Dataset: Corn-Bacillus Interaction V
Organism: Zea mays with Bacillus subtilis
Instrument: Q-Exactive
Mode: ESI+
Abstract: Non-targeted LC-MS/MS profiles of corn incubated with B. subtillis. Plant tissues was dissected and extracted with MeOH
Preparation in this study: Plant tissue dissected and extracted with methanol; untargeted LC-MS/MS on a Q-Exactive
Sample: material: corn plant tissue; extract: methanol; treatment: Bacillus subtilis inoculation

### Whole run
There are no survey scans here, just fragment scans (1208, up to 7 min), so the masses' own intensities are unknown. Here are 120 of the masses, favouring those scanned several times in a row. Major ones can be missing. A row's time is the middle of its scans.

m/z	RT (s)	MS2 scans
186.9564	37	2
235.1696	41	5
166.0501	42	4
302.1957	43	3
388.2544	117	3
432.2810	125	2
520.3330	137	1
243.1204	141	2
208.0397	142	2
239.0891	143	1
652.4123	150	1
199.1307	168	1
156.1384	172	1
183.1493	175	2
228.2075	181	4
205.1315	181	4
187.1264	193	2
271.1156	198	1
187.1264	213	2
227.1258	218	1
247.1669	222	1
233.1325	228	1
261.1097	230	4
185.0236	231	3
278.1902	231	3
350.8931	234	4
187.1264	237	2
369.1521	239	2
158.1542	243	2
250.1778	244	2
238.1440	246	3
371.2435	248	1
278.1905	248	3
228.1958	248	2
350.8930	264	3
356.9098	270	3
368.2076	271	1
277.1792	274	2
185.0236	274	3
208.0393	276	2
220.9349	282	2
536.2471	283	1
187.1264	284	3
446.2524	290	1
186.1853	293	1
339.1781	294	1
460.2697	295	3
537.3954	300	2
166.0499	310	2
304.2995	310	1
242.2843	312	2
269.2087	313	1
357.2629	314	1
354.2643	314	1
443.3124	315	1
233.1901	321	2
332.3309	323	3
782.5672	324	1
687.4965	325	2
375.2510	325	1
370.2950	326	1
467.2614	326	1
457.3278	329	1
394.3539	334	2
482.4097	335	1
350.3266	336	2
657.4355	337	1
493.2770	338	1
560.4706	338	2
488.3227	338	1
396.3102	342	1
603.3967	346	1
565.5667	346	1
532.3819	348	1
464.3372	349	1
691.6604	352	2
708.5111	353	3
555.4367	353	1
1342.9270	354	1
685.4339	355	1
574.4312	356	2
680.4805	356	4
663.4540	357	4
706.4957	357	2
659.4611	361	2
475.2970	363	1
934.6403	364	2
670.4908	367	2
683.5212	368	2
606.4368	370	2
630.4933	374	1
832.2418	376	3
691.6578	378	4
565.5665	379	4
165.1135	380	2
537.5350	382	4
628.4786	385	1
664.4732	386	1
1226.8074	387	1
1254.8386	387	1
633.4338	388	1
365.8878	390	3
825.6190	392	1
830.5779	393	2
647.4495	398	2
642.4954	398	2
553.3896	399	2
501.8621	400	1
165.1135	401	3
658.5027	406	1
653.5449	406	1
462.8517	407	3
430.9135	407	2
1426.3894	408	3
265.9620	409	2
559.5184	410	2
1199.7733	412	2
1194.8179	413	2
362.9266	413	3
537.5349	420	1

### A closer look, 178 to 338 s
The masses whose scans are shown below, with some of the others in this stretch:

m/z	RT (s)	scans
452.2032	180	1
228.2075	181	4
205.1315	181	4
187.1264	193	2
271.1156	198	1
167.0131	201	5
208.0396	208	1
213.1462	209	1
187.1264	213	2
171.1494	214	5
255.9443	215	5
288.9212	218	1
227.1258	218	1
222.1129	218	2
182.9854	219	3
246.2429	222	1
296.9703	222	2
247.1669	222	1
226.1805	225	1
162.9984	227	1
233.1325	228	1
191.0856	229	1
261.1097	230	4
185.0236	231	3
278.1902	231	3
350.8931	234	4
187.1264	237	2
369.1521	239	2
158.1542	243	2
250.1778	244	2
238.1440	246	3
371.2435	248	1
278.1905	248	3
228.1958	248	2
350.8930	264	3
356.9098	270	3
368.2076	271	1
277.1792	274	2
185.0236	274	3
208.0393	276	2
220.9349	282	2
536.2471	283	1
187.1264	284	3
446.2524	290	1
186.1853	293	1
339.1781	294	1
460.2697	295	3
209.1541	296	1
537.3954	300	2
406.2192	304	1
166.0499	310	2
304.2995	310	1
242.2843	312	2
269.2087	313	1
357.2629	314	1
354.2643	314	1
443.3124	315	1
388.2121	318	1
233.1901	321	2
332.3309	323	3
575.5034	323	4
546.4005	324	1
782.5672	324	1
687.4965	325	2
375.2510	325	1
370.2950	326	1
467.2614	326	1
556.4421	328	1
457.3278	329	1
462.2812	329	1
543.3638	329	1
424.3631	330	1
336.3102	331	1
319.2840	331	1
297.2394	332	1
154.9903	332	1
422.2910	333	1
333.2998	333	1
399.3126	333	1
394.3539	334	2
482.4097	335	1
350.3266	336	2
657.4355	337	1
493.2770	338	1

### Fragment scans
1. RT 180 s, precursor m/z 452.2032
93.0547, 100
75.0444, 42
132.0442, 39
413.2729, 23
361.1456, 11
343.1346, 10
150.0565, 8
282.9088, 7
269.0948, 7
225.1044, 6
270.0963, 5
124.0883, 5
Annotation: Ion C21H30N3O8+, likely [M+NH4]+ of C21H26N2O8; structure open. Estimated probability 0.72.
Fragment ions: 75.0444 = C3H7O2+; 93.0547 = C3H9O3+; 132.0442 = C8H6NO+; 270.0963 = C12H16NO6+; 361.1456 = C14H23N3O8+•
Possible structures for C21H26N2O8 [M+NH4]+ (probability): 0.19 O=C(Nc1ccc(Cc2ccc(NC(=O)OCC(O)CO)cc2)cc1)OCC(O)CO (in silico); 0.81 not listed

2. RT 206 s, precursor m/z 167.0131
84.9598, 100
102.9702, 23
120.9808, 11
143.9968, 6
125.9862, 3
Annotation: Likely inorganic or metal-containing ion. Estimated probability 0.80.

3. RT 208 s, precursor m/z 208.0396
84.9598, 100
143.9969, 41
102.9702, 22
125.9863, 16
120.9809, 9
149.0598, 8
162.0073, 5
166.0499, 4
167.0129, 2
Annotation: Likely calcium adduct ion: CaC7H10N3O2+. Estimated probability 0.80.

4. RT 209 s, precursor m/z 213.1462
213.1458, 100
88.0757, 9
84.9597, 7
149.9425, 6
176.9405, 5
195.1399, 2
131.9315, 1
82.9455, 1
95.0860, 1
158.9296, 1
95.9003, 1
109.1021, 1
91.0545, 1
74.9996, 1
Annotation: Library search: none. No confident formula.

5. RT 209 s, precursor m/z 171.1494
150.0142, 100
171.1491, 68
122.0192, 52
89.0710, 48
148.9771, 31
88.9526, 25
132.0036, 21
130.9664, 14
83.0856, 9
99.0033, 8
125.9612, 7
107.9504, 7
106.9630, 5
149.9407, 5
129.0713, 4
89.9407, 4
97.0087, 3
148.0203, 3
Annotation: Ion formula probably C9H19N2O+. This spectrum alone may not be enough to confirm it. Some main peaks are unassigned, so the spectrum may be mixed.

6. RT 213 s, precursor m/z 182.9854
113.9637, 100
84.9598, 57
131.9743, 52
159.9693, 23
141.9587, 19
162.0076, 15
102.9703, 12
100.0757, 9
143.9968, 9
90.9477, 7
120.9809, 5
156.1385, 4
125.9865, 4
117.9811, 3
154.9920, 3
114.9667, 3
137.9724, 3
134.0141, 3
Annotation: Likely inorganic or metal-containing ion. Estimated probability 0.80.

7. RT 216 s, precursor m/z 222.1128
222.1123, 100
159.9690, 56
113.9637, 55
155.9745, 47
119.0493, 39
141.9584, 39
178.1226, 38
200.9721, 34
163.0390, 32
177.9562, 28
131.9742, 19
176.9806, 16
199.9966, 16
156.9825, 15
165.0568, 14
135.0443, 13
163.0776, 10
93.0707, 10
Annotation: Ion formula probably C12H16NO3+. Some main peaks are unassigned, so the spectrum may be mixed.

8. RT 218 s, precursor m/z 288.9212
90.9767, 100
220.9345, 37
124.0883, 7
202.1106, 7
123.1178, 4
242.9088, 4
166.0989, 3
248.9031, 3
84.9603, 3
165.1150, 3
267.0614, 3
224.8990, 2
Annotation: Likely inorganic or metal-containing ion. Estimated probability 0.80.

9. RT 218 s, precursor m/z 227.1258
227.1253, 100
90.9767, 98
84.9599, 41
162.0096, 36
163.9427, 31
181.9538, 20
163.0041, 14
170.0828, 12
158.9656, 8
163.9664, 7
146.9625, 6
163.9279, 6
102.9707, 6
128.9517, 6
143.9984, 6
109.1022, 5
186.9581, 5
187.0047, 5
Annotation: Ion formula probably C10H20NaO4+. This spectrum alone may not be enough to confirm it. Some main peaks are unassigned, so the spectrum may be mixed.

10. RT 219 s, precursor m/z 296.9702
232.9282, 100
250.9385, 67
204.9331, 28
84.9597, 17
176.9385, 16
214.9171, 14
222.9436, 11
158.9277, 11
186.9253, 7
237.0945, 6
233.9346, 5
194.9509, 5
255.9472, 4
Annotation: Likely inorganic or metal-containing ion. Estimated probability 0.80.

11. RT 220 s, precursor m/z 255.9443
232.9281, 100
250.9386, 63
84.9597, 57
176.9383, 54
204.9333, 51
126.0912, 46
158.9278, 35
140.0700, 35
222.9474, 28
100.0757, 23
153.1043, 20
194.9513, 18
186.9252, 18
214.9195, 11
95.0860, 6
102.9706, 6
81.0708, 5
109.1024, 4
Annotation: Likely inorganic or metal-containing ion. Estimated probability 0.80.

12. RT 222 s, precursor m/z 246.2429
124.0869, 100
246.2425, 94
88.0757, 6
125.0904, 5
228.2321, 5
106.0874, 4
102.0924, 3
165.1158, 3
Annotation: The ion is C14H32NO2+.

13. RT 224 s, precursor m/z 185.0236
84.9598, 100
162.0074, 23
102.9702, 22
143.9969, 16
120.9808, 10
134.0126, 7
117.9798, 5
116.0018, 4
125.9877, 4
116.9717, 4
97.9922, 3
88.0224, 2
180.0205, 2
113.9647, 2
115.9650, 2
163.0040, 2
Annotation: Likely calcium adduct ion: CaC5H9N2O3+. Estimated probability 0.93.

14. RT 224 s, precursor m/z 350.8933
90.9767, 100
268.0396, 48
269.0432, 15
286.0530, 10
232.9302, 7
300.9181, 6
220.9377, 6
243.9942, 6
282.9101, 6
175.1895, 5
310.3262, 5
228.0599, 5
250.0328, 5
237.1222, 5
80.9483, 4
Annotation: Likely inorganic or metal-containing ion. This scan alone may not settle the call. Estimated probability 0.69.

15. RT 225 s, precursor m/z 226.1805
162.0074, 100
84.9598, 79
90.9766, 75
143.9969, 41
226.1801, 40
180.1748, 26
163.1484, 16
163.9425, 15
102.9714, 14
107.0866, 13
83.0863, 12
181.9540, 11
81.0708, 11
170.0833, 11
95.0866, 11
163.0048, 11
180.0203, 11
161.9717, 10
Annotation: Ion formula probably C13H24NO2+. This scan alone may not settle the call. Some main peaks are unassigned, so the spectrum may be mixed.

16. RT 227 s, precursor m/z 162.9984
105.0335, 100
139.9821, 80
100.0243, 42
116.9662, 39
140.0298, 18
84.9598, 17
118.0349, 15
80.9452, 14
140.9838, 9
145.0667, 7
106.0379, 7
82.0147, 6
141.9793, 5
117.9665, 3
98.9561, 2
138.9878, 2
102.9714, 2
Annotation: Likely inorganic or metal-containing ion. This scan alone may not settle the call. Estimated probability 0.66.

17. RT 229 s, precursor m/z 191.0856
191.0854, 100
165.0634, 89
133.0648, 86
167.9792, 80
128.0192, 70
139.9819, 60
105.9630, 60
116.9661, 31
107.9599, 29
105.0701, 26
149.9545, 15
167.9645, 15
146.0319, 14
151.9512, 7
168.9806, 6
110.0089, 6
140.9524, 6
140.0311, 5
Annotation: Ion formula probably C15H11+. May be an in-source fragment. Some main peaks are unassigned, so the spectrum may be mixed.

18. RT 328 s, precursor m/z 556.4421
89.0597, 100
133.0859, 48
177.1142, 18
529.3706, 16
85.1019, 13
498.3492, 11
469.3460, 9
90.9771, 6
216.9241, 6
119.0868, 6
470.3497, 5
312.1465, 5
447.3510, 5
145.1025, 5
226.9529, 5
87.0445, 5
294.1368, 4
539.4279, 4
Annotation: Ion C28H62NO9+, likely [M+NH4]+ of C28H58O9; structure open. Estimated probability 0.89.
Fragment ions: 85.1019 = C6H13+; 87.0445 = C4H7O2+; 89.0597 = C4H9O2+; 133.0859 = C6H13O3+; 177.1142 = C11H15NO+•
Possible structures for C28H58O9 [M+NH4]+ (probability): 0.47 Octaethylene glycol monododecyl ether, CCCCCCCCCCCCOCCOCCOCCOCCOCCOCCOCCOCCO; 0.53 not listed

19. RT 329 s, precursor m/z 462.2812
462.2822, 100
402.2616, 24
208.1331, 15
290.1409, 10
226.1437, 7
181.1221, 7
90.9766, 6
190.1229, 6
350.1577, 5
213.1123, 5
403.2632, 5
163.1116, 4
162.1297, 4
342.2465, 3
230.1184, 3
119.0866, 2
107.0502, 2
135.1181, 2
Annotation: Ion C24H41NNaO6+, likely [M+Na]+ of C24H41NO6; structure open. This scan alone may not settle the call. Estimated probability 0.74.
Fragment ions: 107.0502 = C7H7O+; 119.0866 = C9H11+; 163.1116 = C11H15O+; 181.1221 = C11H17O2+; 190.1229 = C12H16NO+; 208.1331 = C12H18NO2+; 213.1123 = C11H17O4+; 226.1437 = C12H20NO3+; 230.1184 = C14H16NO2+; 350.1577 = C16H25NNaO6+; 402.2616 = C22H37NNaO4+ loss of C2H4O2; 462.2822 = C24H41NNaO6+ (precursor)

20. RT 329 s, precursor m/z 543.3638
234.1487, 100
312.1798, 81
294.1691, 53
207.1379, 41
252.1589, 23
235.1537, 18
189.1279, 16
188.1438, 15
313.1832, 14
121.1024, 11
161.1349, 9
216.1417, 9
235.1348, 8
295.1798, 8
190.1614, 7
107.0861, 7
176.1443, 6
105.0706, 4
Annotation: Ion formula probably C28H51N2O8+. Estimated probability 0.81.
Fragment ions: 105.0706 = C8H9+; 107.0861 = C8H11+; 176.1443 = C12H18N+; 188.1438 = C13H18N+; 189.1279 = C13H17O+; 207.1379 = C13H19O2+; 234.1487 = C14H20NO2+; 252.1589 = C14H22NO3+; 294.1691 = C16H24NO4+; 295.1798 = C19H23N2O+; 312.1798 = C16H26NO5+

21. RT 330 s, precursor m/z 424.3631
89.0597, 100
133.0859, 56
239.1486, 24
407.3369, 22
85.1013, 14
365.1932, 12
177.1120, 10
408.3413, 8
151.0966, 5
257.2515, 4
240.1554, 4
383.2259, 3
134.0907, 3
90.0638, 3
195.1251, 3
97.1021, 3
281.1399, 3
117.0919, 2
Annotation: [M+NH4]+ of C22H46O6; probably Laureth-5, CCCCCCCCCCCCOCCOCCOCCOCCOCCO or a near isomer. Estimated probability 0.81.
Fragment ions: 85.1013 = C6H13+; 151.0966 = C6H15O4+; 239.1486 = C10H23O6+; 407.3369 = C22H47O6+ loss of NH3

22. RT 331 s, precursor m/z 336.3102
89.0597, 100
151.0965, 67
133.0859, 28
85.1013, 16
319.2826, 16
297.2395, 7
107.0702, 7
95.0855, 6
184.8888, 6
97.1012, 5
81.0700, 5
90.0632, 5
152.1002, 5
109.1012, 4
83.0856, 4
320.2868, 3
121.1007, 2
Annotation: [M+NH4]+ of C18H38O4; probably Triethylene Glycol Monododecyl Ether, CCCCCCCCCCCCOCCOCCOCCO or a near isomer. Estimated probability 0.71.
Fragment ions: 81.0700 = C6H9+; 85.1013 = C6H13+; 95.0855 = C7H11+; 97.1012 = C7H13+; 107.0702 = C4H11O3+; 151.0965 = C6H15O4+; 319.2826 = C18H39O4+ loss of NH3

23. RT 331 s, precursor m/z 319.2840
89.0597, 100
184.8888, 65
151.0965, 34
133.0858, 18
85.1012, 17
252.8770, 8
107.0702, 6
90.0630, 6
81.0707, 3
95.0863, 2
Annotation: Comes out with scan 22, and the two masses fit one molecule, C18H38O4, as [M+NH4]+ there and [M+H]+ here. Tentatively Triethylene Glycol Monododecyl Ether, CCCCCCCCCCCCOCCOCCOCCO or a related isomer (C18H38O4, [M+H]+). Estimated probability 0.70.
Fragment ions: 85.1012 = C6H13+; 107.0702 = C4H11O3+; 151.0965 = C6H15O4+

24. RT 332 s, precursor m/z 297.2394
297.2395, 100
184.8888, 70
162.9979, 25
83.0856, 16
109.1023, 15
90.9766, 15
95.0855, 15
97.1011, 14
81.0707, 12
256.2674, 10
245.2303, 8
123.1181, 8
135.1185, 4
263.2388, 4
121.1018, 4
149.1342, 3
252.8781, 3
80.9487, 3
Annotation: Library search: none. No confident formula.

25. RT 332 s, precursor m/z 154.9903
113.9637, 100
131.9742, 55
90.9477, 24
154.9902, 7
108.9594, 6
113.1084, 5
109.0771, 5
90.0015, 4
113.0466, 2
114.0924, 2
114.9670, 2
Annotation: Likely inorganic or metal-containing ion. Estimated probability 0.80.

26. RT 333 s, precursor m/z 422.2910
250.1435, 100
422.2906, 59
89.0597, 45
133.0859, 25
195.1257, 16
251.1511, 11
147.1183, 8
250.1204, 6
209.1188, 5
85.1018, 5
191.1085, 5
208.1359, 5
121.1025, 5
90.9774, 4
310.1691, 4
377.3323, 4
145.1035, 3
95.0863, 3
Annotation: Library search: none. Ranked ion formulas (unconfirmed): C24H40NO5+ 0.69. Assuming C24H40NO5+: peaks explained: 250.1435 C14H20NO3+, 85.1018 C6H13+.

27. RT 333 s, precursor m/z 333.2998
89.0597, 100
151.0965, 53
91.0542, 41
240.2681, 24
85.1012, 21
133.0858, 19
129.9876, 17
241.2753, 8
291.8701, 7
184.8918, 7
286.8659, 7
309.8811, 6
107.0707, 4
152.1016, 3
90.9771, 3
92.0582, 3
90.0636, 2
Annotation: Tentatively 2-[2-(2-tridecoxyethoxy)ethoxy]ethanol, CCCCCCCCCCCCCOCCOCCOCCO or a related isomer (C19H40O4, [M+H]+). Estimated probability 0.60.
Fragment ions: 85.1012 = C6H13+; 91.0542 = C7H7+; 151.0965 = C6H15O4+

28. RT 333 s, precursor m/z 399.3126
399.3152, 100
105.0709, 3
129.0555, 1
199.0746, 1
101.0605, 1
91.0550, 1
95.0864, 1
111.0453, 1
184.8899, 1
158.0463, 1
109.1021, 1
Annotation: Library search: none. No confident formula.

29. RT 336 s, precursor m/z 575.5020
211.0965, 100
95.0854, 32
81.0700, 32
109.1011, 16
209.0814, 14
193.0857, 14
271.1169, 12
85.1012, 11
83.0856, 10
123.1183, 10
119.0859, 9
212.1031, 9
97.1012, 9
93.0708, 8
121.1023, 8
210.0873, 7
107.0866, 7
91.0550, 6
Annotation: Ion formula probably C37H67O4+. Estimated probability 0.51.
Fragment ions: 81.0700 = C6H9+; 83.0856 = C6H11+; 85.1012 = C6H13+; 91.0550 = C7H7+; 93.0708 = C7H9+; 95.0854 = C7H11+; 97.1012 = C7H13+; 109.1011 = C8H13+; 119.0859 = C9H11+; 193.0857 = C11H13O3+; 209.0814 = C11H13O4+; 211.0965 = C11H15O4+

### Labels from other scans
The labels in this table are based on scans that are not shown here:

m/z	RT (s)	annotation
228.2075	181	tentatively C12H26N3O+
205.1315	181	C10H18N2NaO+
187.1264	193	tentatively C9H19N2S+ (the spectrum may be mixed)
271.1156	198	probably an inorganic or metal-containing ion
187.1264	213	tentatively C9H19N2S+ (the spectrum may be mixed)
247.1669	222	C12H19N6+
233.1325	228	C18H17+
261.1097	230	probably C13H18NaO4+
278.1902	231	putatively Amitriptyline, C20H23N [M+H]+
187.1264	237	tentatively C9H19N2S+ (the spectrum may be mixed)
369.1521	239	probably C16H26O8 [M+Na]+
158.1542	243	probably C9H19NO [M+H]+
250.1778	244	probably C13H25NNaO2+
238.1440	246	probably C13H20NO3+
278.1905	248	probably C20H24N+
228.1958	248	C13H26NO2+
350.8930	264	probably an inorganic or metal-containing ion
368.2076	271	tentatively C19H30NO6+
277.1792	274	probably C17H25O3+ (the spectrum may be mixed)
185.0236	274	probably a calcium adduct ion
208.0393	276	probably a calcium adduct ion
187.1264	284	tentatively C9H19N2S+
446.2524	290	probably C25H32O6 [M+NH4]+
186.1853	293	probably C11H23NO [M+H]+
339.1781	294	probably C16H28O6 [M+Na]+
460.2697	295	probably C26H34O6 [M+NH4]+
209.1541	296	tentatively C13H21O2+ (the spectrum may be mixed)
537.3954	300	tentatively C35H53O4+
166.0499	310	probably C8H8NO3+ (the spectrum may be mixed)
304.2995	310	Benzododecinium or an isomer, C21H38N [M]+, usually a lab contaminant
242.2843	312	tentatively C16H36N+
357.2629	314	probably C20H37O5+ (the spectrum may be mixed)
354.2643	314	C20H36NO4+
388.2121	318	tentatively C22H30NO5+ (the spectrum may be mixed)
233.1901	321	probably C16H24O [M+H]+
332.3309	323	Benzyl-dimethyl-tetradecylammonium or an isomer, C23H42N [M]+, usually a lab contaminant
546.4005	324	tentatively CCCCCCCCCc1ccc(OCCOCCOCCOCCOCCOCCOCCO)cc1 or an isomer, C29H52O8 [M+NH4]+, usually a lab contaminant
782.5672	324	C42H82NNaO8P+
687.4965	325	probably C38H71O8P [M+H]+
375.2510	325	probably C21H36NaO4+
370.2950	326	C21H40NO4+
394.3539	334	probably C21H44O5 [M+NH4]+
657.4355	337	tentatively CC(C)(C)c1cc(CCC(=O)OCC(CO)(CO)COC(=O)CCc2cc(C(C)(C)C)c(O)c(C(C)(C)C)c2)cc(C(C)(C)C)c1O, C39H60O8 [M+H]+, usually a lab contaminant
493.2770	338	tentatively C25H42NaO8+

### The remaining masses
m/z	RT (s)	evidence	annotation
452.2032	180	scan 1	probably C21H26N2O8 [M+NH4]+
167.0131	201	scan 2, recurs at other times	probably an inorganic or metal-containing ion (perhaps background, or a peak's tail)
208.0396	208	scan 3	probably a calcium adduct ion
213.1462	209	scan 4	no label
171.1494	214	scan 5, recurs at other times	tentatively C9H19N2O+ (the spectrum may be mixed) (perhaps background, or a peak's tail)
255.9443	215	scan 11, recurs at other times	probably an inorganic or metal-containing ion (perhaps background, or a peak's tail)
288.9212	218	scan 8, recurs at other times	probably an inorganic or metal-containing ion (perhaps background, or a peak's tail)
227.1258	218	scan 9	tentatively C10H20NaO4+ (the spectrum may be mixed)
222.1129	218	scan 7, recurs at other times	tentatively C12H16NO3+ (the spectrum may be mixed) (perhaps background, or a peak's tail)
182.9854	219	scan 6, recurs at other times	probably an inorganic or metal-containing ion (perhaps background, or a peak's tail)
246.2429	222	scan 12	probably C14H32NO2+
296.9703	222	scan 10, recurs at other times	probably an inorganic or metal-containing ion (perhaps background, or a peak's tail)
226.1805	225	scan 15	tentatively C13H24NO2+ (the spectrum may be mixed)
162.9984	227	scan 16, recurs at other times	probably an inorganic or metal-containing ion (perhaps background, or a peak's tail)
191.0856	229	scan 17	tentatively C15H11+ (the spectrum may be mixed)
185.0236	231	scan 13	probably a calcium adduct ion
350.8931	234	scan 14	probably an inorganic or metal-containing ion
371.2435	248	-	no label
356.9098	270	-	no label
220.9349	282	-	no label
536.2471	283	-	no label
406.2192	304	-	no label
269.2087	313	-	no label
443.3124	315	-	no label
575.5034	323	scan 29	tentatively C37H67O4+
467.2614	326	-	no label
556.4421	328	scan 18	probably C28H58O9 [M+NH4]+
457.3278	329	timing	probably [M+NH4]+ of the molecule that gives 462.2812 (C24H41NO6)
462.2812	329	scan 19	probably C24H41NO6 [M+Na]+
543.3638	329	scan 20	tentatively C28H51N2O8+
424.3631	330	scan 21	likely Laureth-5 or an isomer, C22H46O6 [M+NH4]+, usually a lab contaminant
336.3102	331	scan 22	likely Triethylene Glycol Monododecyl Ether or an isomer, C18H38O4 [M+NH4]+, usually a lab contaminant
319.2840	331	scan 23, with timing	probably [M+H]+ of the molecule that gives 336.3102 (likely Triethylene Glycol Monododecyl Ether or an isomer), usually a lab contaminant
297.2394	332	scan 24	no label
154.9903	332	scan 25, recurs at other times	probably an inorganic or metal-containing ion (perhaps background, or a peak's tail)
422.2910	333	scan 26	no label
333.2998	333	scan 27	tentatively 2-[2-(2-tridecoxyethoxy)ethoxy]ethanol or an isomer, C19H40O4 [M+H]+, usually a lab contaminant
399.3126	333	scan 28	no label
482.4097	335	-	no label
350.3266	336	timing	probably [M+NH4]+ of the molecule that gives 333.2998 (tentatively 2-[2-(2-tridecoxyethoxy)ethoxy]ethanol or an isomer), usually a lab contaminant

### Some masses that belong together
- At 329 s, 2 masses probably come from one molecule, C24H41NO6: 462.2812 [M+Na]+ and 457.3278 [M+NH4]+.
- At 331 s, 2 masses probably come from one molecule, likely Triethylene Glycol Monododecyl Ether or an isomer (C18H38O4), usually a lab contaminant: 336.3102 [M+NH4]+ and 319.2840 [M+H]+.
- At 333 s, 2 masses probably come from one molecule, tentatively 2-[2-(2-tridecoxyethoxy)ethoxy]ethanol or an isomer (C19H40O4), usually a lab contaminant: 333.2998 [M+H]+ and 350.3266 [M+NH4]+.